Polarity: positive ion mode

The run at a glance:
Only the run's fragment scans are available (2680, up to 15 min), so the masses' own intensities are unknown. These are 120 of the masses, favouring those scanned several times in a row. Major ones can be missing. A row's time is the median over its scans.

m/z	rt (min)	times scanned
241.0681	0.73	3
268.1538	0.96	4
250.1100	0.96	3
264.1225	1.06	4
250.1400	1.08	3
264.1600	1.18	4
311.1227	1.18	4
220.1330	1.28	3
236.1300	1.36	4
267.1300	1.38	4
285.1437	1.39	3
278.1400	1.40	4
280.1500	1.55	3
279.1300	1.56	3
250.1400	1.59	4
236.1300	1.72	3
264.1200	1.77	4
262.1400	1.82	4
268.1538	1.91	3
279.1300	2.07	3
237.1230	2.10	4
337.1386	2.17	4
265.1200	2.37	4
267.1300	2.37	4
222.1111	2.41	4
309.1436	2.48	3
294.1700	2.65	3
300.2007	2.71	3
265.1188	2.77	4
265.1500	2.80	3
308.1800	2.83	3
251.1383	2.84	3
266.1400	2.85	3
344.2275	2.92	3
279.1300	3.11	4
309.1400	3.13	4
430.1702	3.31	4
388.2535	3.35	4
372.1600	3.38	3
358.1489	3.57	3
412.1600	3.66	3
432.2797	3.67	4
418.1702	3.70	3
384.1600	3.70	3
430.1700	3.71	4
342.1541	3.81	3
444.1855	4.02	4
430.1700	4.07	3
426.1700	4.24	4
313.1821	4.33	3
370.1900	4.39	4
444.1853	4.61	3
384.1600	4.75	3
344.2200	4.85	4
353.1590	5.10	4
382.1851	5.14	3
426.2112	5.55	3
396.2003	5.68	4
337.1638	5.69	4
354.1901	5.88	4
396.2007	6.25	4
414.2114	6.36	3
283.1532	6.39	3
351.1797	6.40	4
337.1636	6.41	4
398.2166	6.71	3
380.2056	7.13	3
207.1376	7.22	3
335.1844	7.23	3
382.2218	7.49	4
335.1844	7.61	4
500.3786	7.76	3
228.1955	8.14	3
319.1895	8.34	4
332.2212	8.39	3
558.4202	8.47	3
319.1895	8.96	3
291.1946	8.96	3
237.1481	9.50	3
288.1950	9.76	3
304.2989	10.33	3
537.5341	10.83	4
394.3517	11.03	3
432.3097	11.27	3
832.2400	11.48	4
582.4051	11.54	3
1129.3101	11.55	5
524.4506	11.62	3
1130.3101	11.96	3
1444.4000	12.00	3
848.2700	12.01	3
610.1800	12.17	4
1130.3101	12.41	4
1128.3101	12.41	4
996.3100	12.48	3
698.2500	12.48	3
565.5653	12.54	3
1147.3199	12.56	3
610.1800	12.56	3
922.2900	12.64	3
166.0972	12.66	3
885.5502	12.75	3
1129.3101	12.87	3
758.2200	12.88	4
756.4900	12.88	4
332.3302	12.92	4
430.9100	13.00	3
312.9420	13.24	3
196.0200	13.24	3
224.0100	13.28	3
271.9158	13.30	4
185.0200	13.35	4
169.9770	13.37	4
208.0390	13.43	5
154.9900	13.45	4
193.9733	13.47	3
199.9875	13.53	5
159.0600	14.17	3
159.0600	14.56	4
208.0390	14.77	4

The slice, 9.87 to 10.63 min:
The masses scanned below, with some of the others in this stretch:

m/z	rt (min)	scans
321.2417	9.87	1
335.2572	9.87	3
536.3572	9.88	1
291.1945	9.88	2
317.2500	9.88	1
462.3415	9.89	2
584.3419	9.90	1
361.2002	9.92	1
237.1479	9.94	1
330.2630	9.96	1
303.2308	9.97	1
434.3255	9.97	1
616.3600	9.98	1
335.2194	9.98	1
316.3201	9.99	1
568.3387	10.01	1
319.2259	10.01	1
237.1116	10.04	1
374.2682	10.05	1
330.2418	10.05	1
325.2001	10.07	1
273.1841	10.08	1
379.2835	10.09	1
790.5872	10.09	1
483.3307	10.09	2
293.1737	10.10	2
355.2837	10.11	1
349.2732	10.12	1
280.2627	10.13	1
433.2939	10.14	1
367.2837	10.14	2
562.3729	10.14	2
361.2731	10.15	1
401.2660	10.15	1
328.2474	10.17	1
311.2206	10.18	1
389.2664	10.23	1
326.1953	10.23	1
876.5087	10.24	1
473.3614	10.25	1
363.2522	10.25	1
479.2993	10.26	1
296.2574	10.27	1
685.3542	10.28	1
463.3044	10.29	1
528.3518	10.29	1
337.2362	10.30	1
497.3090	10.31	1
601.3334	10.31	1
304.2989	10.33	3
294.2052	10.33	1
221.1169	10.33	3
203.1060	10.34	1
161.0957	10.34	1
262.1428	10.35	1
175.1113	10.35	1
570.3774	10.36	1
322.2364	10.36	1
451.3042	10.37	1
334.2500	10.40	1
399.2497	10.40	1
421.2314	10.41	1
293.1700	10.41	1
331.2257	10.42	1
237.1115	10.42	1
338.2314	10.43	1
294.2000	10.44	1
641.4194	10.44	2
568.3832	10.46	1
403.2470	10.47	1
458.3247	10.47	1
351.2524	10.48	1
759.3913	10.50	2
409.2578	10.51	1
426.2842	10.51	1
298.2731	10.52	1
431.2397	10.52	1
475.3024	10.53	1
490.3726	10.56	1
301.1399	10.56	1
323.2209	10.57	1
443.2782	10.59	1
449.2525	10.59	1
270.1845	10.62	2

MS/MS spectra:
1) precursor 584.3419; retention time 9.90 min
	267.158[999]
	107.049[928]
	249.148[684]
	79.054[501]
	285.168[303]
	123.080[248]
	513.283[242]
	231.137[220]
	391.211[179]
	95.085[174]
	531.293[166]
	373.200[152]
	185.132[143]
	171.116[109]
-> Ion C30H50NO10+, likely [M+NH4]+ of C30H46O10; structure open. Estimated probability 0.98.
Peak formulas, by exact mass: 531.293: C30H43O8+ loss of 2 H2O + NH3; 513.283: C30H41O7+; 391.211: C22H31O6+; 285.168: C15H25O5+; 267.158: C15H23O4+; 249.148: C15H21O3+; 231.137: C15H19O2+; 185.132: C14H17+; 171.116: C13H15+; 123.080: C8H11O+; 107.049: C7H7O+; 95.085: C7H11+; 79.054: C6H7+

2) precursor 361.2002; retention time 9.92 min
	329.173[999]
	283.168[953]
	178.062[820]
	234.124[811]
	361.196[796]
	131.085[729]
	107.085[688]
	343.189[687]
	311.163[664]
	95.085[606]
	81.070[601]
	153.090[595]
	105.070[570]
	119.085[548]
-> The ion is C21H29O5+. Estimated probability 1.00.
Peak formulas, by exact mass: 361.196: precursor; 343.189: C21H27O4+ loss of H2O; 329.173: C20H25O4+ loss of CH4O; 311.163: C20H23O3+; 283.168: C19H23O2+ loss of C2H6O3; 234.124: C14H18O3+•; 178.062: C10H10O3+•; 153.090: C9H13O2+; 131.085: C10H11+; 119.085: C9H11+; 107.085: C8H11+; 105.070: C8H9+; 95.085: C7H11+; 81.070: C6H9+

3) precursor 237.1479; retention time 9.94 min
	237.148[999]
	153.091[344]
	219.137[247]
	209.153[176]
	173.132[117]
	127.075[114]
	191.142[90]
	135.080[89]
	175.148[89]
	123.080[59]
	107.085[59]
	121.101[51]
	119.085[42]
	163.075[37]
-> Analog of Terrecyclic Acid (C=C1C(=O)CC2C3CCC(C(=O)O)C12CC3(C)C); mass difference -12.0000, -C. Formula C14H20O3, [M+H]+. The link is tentative.
Peak formulas, by exact mass: 237.148: precursor; 219.137: C14H19O2+ loss of H2O; 209.153: C13H21O2+ loss of CO; 191.142: C13H19O+ loss of CH2O2; 175.148: C13H19+ loss of CH2O3; 173.132: C13H17+ loss of CH2O2 + H2O; 163.075: C10H11O2+ loss of C4H10O; 153.091: C9H13O2+ loss of C5H8O; 135.080: C9H11O+; 123.080: C8H11O+; 119.085: C9H11+; 107.085: C8H11+

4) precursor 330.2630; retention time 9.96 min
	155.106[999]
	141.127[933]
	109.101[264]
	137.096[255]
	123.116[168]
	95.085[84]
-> Ion C18H36NO4+, likely [M+NH4]+ of C18H32O4; structure open. Estimated probability 0.99. Likely class: Fatty Acyls.
Peak formulas, by exact mass: 155.106: C9H15O2+; 141.127: C9H17O+; 137.096: C9H13O+; 123.116: C9H15+; 109.101: C8H13+; 95.085: C7H11+

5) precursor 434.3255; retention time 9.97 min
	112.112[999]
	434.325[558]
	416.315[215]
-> The ion is C26H44NO4+. Estimated probability 1.00.
Peak formulas, by exact mass: 434.325: precursor; 416.315: C26H42NO3+ loss of H2O; 112.112: C7H14N+

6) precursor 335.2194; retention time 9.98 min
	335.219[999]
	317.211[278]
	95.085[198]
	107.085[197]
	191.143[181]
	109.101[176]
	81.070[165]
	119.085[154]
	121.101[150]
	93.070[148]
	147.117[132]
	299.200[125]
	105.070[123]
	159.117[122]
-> Elutes with scan 4, and the two masses fit one molecule, C18H32O4, as [M+NH4]+ there and [M+Na]+ here. From this scan alone: Level 3: related to the [M+H]+ ion of 6-Oxocativic acid, CC1=CC(=O)C2C(C)(C)CCCC2(C)C1CCC(C)CC(=O)O, with +O -H2 (+13.9793 Da). That gives C20H30O4 ([M+H]+). The scaffold is a hypothesis.
Peak formulas, by exact mass: 335.219: precursor; 317.211: C20H29O3+ loss of H2O; 299.200: C20H27O2+ loss of 2 H2O; 159.117: C12H15+; 147.117: C11H15+; 119.085: C9H11+; 109.101: C8H13+; 107.085: C8H11+; 105.070: C8H9+; 95.085: C7H11+; 93.070: C7H9+; 81.070: C6H9+

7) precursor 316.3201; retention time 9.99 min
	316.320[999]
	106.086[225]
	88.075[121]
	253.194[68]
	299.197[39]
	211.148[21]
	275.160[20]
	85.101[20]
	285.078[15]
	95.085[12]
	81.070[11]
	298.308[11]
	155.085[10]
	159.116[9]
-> The ion is C19H42NO2+. Estimated probability 1.00.
Peak formulas, by exact mass: 316.320: precursor; 95.085: C7H11+; 85.101: C6H13+; 81.070: C6H9+

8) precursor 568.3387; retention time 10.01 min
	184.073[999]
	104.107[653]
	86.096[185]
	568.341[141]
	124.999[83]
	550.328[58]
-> lysophosphatidylcholine; LPC 22:6; C30H50NO7P; [M+H]+.
Peak formulas, by exact mass: 568.341: precursor; 550.328: C30H49NO6P+ loss of H2O; 184.073: C5H15NO4P+; 124.999: C2H6O4P+; 104.107: C5H14NO+; 86.096: C5H12N+

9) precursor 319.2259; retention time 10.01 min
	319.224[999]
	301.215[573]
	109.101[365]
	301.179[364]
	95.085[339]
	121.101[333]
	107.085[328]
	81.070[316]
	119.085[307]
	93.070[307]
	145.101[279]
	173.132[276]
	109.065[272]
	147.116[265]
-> The ion is C20H31O3+. Estimated probability 1.00.
Peak formulas, by exact mass: 319.224: precursor; 301.215: C20H29O2+ loss of H2O; 173.132: C13H17+; 147.116: C11H15+; 119.085: C9H11+; 109.101: C8H13+; 109.065: C7H9O+; 107.085: C8H11+; 95.085: C7H11+; 93.070: C7H9+; 81.070: C6H9+

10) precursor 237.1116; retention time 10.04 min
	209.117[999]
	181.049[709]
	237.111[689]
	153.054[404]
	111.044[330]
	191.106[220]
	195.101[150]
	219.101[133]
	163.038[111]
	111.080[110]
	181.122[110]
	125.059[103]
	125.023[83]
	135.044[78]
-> The ion is C13H17O4+. Estimated probability 0.99.
Peak formulas, by exact mass: 237.111: precursor; 219.101: C13H15O3+ loss of H2O; 209.117: C12H17O3+ loss of CO; 195.101: C11H15O3+ loss of C2H2O; 191.106: C12H15O2+ loss of CH2O2; 181.122: C11H17O2+ loss of C2O2; 181.049: C9H9O4+ loss of C4H8; 163.038: C9H7O3+ loss of C4H10O; 153.054: C8H9O3+ loss of C5H8O; 135.044: C8H7O2+; 125.059: C7H9O2+; 125.023: C6H5O3+; 111.080: C7H11O+; 111.044: C6H7O2+

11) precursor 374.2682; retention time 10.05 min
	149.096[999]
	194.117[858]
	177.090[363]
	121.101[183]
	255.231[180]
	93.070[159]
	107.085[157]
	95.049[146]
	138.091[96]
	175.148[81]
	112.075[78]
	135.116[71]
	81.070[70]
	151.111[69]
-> The ion is C23H36NO3+. Estimated probability 0.99.
Peak formulas, by exact mass: 255.231: C16H31O2+; 194.117: C11H16NO2+; 177.090: C11H13O2+; 175.148: C13H19+; 151.111: C10H15O+; 149.096: C10H13O+; 138.091: C8H12NO+; 135.116: C10H15+; 112.075: C6H10NO+; 107.085: C8H11+; 95.049: C6H7O+; 93.070: C7H9+; 81.070: C6H9+

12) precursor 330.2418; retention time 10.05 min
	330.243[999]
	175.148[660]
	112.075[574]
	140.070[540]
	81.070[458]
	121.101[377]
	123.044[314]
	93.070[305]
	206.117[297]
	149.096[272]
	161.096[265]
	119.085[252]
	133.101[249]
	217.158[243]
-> The ion is C21H32NO2+. Estimated probability 0.99.
Peak formulas, by exact mass: 330.243: precursor; 217.158: C15H21O+; 206.117: C12H16NO2+; 175.148: C13H19+; 161.096: C11H13O+; 149.096: C10H13O+; 140.070: C7H10NO2+; 123.044: C7H7O2+; 119.085: C9H11+; 112.075: C6H10NO+; 93.070: C7H9+; 81.070: C6H9+

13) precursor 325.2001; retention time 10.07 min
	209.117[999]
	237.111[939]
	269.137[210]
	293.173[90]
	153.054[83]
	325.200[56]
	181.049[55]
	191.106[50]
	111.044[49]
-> Ion formula probably C18H29O5+. Estimated probability 0.84.
Peak formulas, by exact mass: 325.200: precursor; 293.173: C17H25O4+ loss of CH4O; 269.137: C14H21O5+ loss of C4H8; 237.111: C13H17O4+ loss of C5H12O; 209.117: C12H17O3+; 191.106: C12H15O2+; 181.049: C9H9O4+; 153.054: C8H9O3+; 111.044: C6H7O2+

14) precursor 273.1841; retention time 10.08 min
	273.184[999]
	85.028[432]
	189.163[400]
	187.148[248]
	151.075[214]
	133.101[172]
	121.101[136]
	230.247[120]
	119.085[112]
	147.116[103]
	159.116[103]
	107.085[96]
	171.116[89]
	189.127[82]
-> The ion is C18H25O2+. Estimated probability 0.99.
Peak formulas, by exact mass: 273.184: precursor; 189.163: C14H21+ loss of C4H4O2; 189.127: C13H17O+ loss of C5H8O; 187.148: C14H19+ loss of C4H6O2; 171.116: C13H15+; 159.116: C12H15+; 151.075: C9H11O2+; 147.116: C11H15+; 119.085: C9H11+; 107.085: C8H11+; 85.028: C4H5O2+

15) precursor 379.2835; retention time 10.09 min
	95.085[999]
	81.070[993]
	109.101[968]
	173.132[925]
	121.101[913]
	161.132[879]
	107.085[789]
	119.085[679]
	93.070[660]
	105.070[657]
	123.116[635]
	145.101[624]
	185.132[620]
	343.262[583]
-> Ion C23H39O4+, likely [M+H]+ of C23H38O4; structure open. Estimated probability 0.84.
Chance of each structure for C23H38O4 [M+H]+: Meteneprost, C=C1CC(O)C(C=CC(O)C(C)(C)CCCC)C1CC=CCCCC(=O)O, p=29%; CC=C(C)C(O)C(C)C=C(C)C(O)C(C)C=C(C)C(O)C(C)C=C(C)C=O, p=10%; CCCCC(C)(C)C(O)C=CC=CC=CC=CC(O)C(O)CCCC(C)=O, p=6%; 3-[(E)-2-oxononadec-10-en-9-yl]oxolane-2,5-dione, CCCCCCCCC=CC(CCCCCCC(C)=O)C1CC(=O)OC1=O, p=5%; CC1(C)OCC(C2(C)C=C3C(O)CC4C(C)(C)C(O)CCC4(C)C3CC2)O1, p=4%; other, p=46%
Peak formulas, by exact mass: 343.262: C23H35O2+ loss of 2 H2O; 185.132: C14H17+; 173.132: C13H17+; 161.132: C12H17+; 123.116: C9H15+; 119.085: C9H11+; 109.101: C8H13+; 107.085: C8H11+; 105.070: C8H9+; 95.085: C7H11+; 93.070: C7H9+; 81.070: C6H9+

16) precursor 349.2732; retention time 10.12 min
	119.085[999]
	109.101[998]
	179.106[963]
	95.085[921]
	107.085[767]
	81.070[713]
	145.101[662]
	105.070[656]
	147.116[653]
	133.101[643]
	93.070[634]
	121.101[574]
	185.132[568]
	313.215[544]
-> The ion is C22H37O3+. Estimated probability 1.00.
Peak formulas, by exact mass: 185.132: C14H17+; 179.106: C11H15O2+; 147.116: C11H15+; 119.085: C9H11+; 109.101: C8H13+; 107.085: C8H11+; 105.070: C8H9+; 95.085: C7H11+; 93.070: C7H9+; 81.070: C6H9+

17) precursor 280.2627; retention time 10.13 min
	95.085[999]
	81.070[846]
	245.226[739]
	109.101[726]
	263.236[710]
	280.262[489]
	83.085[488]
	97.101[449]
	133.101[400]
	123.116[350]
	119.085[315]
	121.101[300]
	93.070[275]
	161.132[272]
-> The ion is C18H34NO+. Estimated probability 0.99. Likely class: Fatty Acyls.
Peak formulas, by exact mass: 280.262: precursor; 263.236: C18H31O+ loss of NH3; 245.226: C18H29+ loss of H2O + NH3; 123.116: C9H15+; 119.085: C9H11+; 109.101: C8H13+; 97.101: C7H13+; 95.085: C7H11+; 93.070: C7H9+; 83.085: C6H11+; 81.070: C6H9+

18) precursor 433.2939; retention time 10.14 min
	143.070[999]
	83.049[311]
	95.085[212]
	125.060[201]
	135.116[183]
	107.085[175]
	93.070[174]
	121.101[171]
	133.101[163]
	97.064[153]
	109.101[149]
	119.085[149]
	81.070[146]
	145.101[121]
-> The ion is C26H41O5+. Estimated probability 1.00.
Peak formulas, by exact mass: 143.070: C7H11O3+; 135.116: C10H15+; 125.060: C7H9O2+; 119.085: C9H11+; 109.101: C8H13+; 107.085: C8H11+; 97.064: C6H9O+; 95.085: C7H11+; 93.070: C7H9+; 83.049: C5H7O+; 81.070: C6H9+

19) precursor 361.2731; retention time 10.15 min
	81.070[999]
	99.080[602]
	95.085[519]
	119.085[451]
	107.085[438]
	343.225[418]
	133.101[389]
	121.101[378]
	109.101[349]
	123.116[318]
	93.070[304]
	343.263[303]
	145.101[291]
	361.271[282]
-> Comes out with scan 15, and the two masses fit one molecule, C23H38O4, as [M+H]+ there and [M+H-H2O]+ here. So this ion is probably C23H37O3+.
Peak formulas, by exact mass: 361.271: precursor; 343.263: C23H35O2+ loss of H2O; 123.116: C9H15+; 119.085: C9H11+; 109.101: C8H13+; 107.085: C8H11+; 99.080: C6H11O+; 95.085: C7H11+; 93.070: C7H9+; 81.070: C6H9+

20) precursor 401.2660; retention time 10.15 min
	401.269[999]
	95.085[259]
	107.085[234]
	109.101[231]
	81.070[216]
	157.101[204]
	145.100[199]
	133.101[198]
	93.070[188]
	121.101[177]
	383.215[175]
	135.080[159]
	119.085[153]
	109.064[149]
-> Comes out with scan 15, and the two masses fit one molecule, C23H38O4, as [M+H]+ there and [M+Na]+ here. From this scan alone: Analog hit: a known compound | CC1(C(=O)O)CCC2(C)CCC3(C)C(=C2C1)CC(=O)C1C2(C)CCC(=O)C(C)(C)C2CCC13C | [M+H]+ | delta -68.0626 | -C5H8. Formula C25H36O4, [M+H]+. The formula is firmer than the structure.
Peak formulas, by exact mass: 401.269: precursor; 157.101: C12H13+; 135.080: C9H11O+; 119.085: C9H11+; 109.101: C8H13+; 109.064: C7H9O+; 107.085: C8H11+; 95.085: C7H11+; 93.070: C7H9+; 81.070: C6H9+

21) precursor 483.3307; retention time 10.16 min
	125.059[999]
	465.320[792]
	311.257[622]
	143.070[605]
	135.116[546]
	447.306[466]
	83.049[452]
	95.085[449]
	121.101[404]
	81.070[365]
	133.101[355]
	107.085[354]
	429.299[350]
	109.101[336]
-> The ion is C27H47O7+. Estimated probability 0.99.
Peak formulas, by exact mass: 465.320: C27H45O6+ loss of H2O; 429.299: C27H41O4+ loss of 3 H2O; 311.257: C19H35O3+; 143.070: C7H11O3+; 135.116: C10H15+; 125.059: C7H9O2+; 109.101: C8H13+; 107.085: C8H11+; 95.085: C7H11+; 83.049: C5H7O+; 81.070: C6H9+

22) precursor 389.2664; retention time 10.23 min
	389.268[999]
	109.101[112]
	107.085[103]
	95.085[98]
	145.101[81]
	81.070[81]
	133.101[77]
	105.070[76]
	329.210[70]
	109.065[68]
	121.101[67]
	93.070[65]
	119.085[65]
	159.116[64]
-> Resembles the [M+H]+ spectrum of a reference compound (CC1=CC(=O)C(=O)C(C)CC(CO)C(C)CC2C=C(C)C2CC1, m/z 319.2268); the precursor differs by +C4H6O. Likely C24H36O4, observed as [M+H]+. The formula is firmer than the structure.
Peak formulas, by exact mass: 389.268: precursor; 159.116: C12H15+; 119.085: C9H11+; 109.101: C8H13+; 109.065: C7H9O+; 107.085: C8H11+; 105.070: C8H9+; 95.085: C7H11+; 93.070: C7H9+; 81.070: C6H9+

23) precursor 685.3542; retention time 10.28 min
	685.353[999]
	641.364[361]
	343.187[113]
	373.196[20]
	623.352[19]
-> Ion C36H54NaO11+, likely [M+Na]+ of C36H54O11; structure open. Estimated probability 0.94.
Peak formulas, by exact mass: 685.353: precursor; 641.364: C35H54NaO9+ loss of CO2; 623.352: C35H52NaO8+ loss of CH2O3; 373.196: C20H30NaO5+; 343.187: C19H28NaO4+

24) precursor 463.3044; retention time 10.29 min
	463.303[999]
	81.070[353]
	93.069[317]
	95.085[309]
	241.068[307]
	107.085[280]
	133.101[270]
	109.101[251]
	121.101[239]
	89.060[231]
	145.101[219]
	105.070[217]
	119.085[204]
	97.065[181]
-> Ion formula probably C27H43O6+. Estimated probability 0.83.
Peak formulas, by exact mass: 463.303: precursor; 119.085: C9H11+; 109.101: C8H13+; 107.085: C8H11+; 105.070: C8H9+; 97.065: C6H9O+; 95.085: C7H11+; 93.069: C7H9+; 81.070: C6H9+

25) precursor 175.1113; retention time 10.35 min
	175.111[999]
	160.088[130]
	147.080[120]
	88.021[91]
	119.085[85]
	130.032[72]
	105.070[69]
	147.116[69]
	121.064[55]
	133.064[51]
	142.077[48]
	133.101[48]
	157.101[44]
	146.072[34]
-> The ion is C12H15O+. Estimated probability 1.00.
Peak formulas, by exact mass: 175.111: precursor; 160.088: C11H12O+•; 157.101: C12H13+ loss of H2O; 147.116: C11H15+ loss of CO; 147.080: C10H11O+ loss of C2H4; 146.072: C10H10O+•; 142.077: C11H10+•; 133.064: C9H9O+ loss of C3H6; 121.064: C8H9O+ loss of C4H6; 119.085: C9H11+ loss of C3H4O; 105.070: C8H9+ loss of C4H6O

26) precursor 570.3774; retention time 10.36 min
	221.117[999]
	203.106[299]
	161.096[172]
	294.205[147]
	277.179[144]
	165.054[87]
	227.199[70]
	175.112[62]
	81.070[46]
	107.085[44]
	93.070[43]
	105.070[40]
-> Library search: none. Candidate ion formulas, none certain: C34H52NO6+, score 0.86. Under C34H52NO6+: assigned product ions: 294.205 C17H28NO3+, 277.179 C17H25O3+, 227.199 C14H27O2+, 221.117 C13H17O3+, 203.106 C13H15O2+, 175.112 C12H15O+, 165.054 C9H9O3+, 161.096 C11H13O+, 107.085 C8H11+, 105.070 C8H9+, 93.070 C7H9+, 81.070 C6H9+.

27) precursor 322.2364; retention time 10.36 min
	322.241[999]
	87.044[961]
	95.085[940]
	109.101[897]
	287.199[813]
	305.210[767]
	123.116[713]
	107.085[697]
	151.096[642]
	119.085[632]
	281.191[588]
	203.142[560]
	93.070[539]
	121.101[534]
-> The ion is C19H32NO3+. Estimated probability 1.00.
Peak formulas, by exact mass: 305.210: C19H29O3+ loss of NH3; 287.199: C19H27O2+ loss of H2O + NH3; 203.142: C14H19O+; 123.116: C9H15+; 119.085: C9H11+; 109.101: C8H13+; 107.085: C8H11+; 95.085: C7H11+; 93.070: C7H9+; 87.044: C4H7O2+

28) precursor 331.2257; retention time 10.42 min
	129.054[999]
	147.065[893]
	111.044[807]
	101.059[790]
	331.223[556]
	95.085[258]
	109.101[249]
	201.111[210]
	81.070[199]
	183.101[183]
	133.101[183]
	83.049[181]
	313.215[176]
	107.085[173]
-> The ion is C21H31O3+. Estimated probability 0.96.
Peak formulas, by exact mass: 331.223: precursor; 313.215: C21H29O2+ loss of H2O; 183.101: C10H15O3+; 129.054: C6H9O3+; 111.044: C6H7O2+; 109.101: C8H13+; 107.085: C8H11+; 101.059: C5H9O2+; 95.085: C7H11+; 83.049: C5H7O+; 81.070: C6H9+

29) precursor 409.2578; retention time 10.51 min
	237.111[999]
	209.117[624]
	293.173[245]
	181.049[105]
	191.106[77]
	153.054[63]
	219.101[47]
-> Ion formula probably C23H37O6+. Estimated probability 0.85.
Peak formulas, by exact mass: 293.173: C17H25O4+; 237.111: C13H17O4+; 219.101: C13H15O3+; 209.117: C12H17O3+; 191.106: C12H15O2+; 181.049: C9H9O4+; 153.054: C8H9O3+

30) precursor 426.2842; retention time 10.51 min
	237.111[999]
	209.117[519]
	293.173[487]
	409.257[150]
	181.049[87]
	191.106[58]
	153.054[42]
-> Ion C23H40NO6+, likely [M+NH4]+ of C23H36O6; structure open. Estimated probability 0.93.
Peak formulas, by exact mass: 409.257: C23H37O6+ loss of NH3; 293.173: C17H25O4+; 237.111: C13H17O4+; 209.117: C12H17O3+; 191.106: C12H15O2+; 181.049: C9H9O4+; 153.054: C8H9O3+

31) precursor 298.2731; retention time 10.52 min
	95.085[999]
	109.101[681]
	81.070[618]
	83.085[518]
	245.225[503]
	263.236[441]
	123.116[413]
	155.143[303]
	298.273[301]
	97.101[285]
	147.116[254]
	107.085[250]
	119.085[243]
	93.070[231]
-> The ion is C18H36NO2+. Estimated probability 1.00.
Peak formulas, by exact mass: 298.273: precursor; 263.236: C18H31O+ loss of H2O + NH3; 245.225: C18H29+ loss of 2 H2O + NH3; 155.143: C10H19O+; 147.116: C11H15+; 123.116: C9H15+; 119.085: C9H11+; 109.101: C8H13+; 107.085: C8H11+; 97.101: C7H13+; 95.085: C7H11+; 93.070: C7H9+; 83.085: C6H11+; 81.070: C6H9+

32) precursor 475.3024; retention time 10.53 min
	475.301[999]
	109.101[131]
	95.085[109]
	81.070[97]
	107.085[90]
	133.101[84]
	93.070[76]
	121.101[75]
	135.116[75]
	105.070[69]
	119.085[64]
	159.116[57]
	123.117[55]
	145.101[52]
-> Ion C28H43O6+, likely [M+H]+ of C28H42O6; structure open. This ion alone may not settle the call. Estimated probability 0.77.
Peak formulas, by exact mass: 475.301: precursor; 159.116: C12H15+; 135.116: C10H15+; 123.117: C9H15+; 119.085: C9H11+; 109.101: C8H13+; 107.085: C8H11+; 105.070: C8H9+; 95.085: C7H11+; 93.070: C7H9+; 81.070: C6H9+

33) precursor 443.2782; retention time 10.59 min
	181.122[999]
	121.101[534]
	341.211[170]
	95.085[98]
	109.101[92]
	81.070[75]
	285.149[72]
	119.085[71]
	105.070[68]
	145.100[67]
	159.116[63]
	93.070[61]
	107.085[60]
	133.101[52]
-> The ion is C27H39O5+. Estimated probability 0.97.
Peak formulas, by exact mass: 341.211: C22H29O3+; 285.149: C18H21O3+; 181.122: C11H17O2+; 159.116: C12H15+; 119.085: C9H11+; 109.101: C8H13+; 107.085: C8H11+; 105.070: C8H9+; 95.085: C7H11+; 93.070: C7H9+; 81.070: C6H9+

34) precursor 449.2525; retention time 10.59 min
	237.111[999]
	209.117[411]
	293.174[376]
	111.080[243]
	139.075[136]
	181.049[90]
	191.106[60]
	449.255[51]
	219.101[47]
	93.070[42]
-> The ion is C25H37O7+. Estimated probability 0.97.
Peak formulas, by exact mass: 449.255: precursor; 293.174: C17H25O4+; 237.111: C13H17O4+; 219.101: C13H15O3+; 209.117: C12H17O3+; 191.106: C12H15O2+; 181.049: C9H9O4+; 139.075: C8H11O2+; 111.080: C7H11O+; 93.070: C7H9+

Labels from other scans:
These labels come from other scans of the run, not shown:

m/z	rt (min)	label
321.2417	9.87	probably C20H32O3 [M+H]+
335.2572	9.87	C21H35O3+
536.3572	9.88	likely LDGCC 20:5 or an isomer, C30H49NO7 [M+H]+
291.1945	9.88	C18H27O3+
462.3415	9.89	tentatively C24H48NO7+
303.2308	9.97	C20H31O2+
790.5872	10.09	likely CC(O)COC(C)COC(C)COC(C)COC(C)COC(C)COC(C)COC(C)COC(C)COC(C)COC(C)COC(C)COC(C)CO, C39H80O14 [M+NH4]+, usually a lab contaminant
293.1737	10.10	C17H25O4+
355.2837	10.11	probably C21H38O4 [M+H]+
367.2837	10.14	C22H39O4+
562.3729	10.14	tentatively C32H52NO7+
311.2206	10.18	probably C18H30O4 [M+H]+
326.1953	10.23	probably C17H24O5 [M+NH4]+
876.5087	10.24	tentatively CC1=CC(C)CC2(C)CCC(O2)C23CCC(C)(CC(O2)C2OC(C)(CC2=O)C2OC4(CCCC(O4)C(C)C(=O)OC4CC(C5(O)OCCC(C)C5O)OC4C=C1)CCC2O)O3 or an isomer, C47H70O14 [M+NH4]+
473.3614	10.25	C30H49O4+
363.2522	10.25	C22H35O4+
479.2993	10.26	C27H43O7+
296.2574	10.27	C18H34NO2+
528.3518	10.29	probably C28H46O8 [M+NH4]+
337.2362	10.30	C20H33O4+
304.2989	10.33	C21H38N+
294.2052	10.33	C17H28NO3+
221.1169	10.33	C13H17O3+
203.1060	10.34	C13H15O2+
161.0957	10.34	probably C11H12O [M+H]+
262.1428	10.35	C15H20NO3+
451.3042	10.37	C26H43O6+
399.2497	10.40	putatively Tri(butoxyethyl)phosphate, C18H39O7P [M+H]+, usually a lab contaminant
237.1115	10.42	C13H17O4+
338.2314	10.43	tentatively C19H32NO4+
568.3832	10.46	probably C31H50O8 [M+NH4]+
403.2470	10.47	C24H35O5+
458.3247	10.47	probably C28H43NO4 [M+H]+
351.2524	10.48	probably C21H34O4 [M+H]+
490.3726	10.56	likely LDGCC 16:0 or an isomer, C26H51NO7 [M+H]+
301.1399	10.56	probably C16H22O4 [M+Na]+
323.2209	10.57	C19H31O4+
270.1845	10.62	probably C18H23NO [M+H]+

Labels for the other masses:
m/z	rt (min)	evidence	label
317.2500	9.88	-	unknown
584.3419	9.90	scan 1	probably C30H46O10 [M+NH4]+
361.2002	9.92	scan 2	C21H29O5+
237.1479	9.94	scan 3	probably C14H20O3 [M+H]+
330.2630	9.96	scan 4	probably C18H32O4 [M+NH4]+
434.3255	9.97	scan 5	C26H44NO4+
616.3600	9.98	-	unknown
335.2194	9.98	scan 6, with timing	probably C20H30O4 [M+H]+, though it may just be [M+Na]+ of the molecule that gives 330.2630 (C18H32O4)
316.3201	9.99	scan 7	C19H42NO2+
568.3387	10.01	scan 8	LPC 22:6, C30H50NO7P [M+H]+
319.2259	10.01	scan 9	C20H31O3+
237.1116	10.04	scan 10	C13H17O4+
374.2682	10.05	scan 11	C23H36NO3+
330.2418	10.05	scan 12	C21H32NO2+
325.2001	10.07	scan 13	tentatively C18H29O5+
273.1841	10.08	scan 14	C18H25O2+
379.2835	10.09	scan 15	probably C23H38O4 [M+H]+
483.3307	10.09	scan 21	C27H47O7+
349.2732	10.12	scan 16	C22H37O3+
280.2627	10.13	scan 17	C18H34NO+
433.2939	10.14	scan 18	C26H41O5+
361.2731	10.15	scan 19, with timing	probably [M+H-H2O]+ of the molecule that gives 379.2835 (C23H38O4)
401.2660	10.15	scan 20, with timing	probably C25H36O4 [M+H]+, though it may just be [M+Na]+ of the molecule that gives 379.2835 (C23H38O4)
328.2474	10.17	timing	probably [M+NH4]+ of the molecule that gives 311.2206 (C18H30O4)
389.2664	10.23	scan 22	probably C24H36O4 [M+H]+
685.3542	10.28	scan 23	probably C36H54O11 [M+Na]+
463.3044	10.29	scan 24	tentatively C27H43O6+
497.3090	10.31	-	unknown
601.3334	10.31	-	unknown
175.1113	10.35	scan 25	C12H15O+
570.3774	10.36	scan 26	unknown
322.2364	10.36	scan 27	C19H32NO3+
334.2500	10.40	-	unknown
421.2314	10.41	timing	probably [M+Na]+ of the molecule that gives 399.2497 (putatively Tri(butoxyethyl)phosphate), usually a lab contaminant
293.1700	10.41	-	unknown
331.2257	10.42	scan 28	C21H31O3+
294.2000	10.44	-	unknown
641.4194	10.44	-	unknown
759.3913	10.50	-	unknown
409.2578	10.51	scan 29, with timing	probably [M+H]+ of the molecule that gives 426.2842 (C23H36O6)
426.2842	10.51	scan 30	probably C23H36O6 [M+NH4]+
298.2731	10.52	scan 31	C18H36NO2+
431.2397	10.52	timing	probably [M+Na]+ of the molecule that gives 426.2842 (C23H36O6)
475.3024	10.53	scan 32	probably C28H42O6 [M+H]+
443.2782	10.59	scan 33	C27H39O5+
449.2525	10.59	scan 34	C25H37O7+

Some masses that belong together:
- At 10.09 min, 2 masses probably come from one molecule, C23H38O4: 379.2835 [M+H]+ and 361.2731 [M+H-H2O]+.
- At 10.18 min, 2 masses probably come from one molecule, C18H30O4: 311.2206 [M+H]+ and 328.2474 [M+NH4]+.
- At 10.40 min, 2 masses probably come from one molecule, putatively Tri(butoxyethyl)phosphate (C18H39O7P), usually a lab contaminant: 399.2497 [M+H]+ and 421.2314 [M+Na]+.
- At 10.51 min, 3 masses probably come from one molecule, C23H36O6: 426.2842 [M+NH4]+, 409.2578 [M+H]+ and 431.2397 [M+Na]+.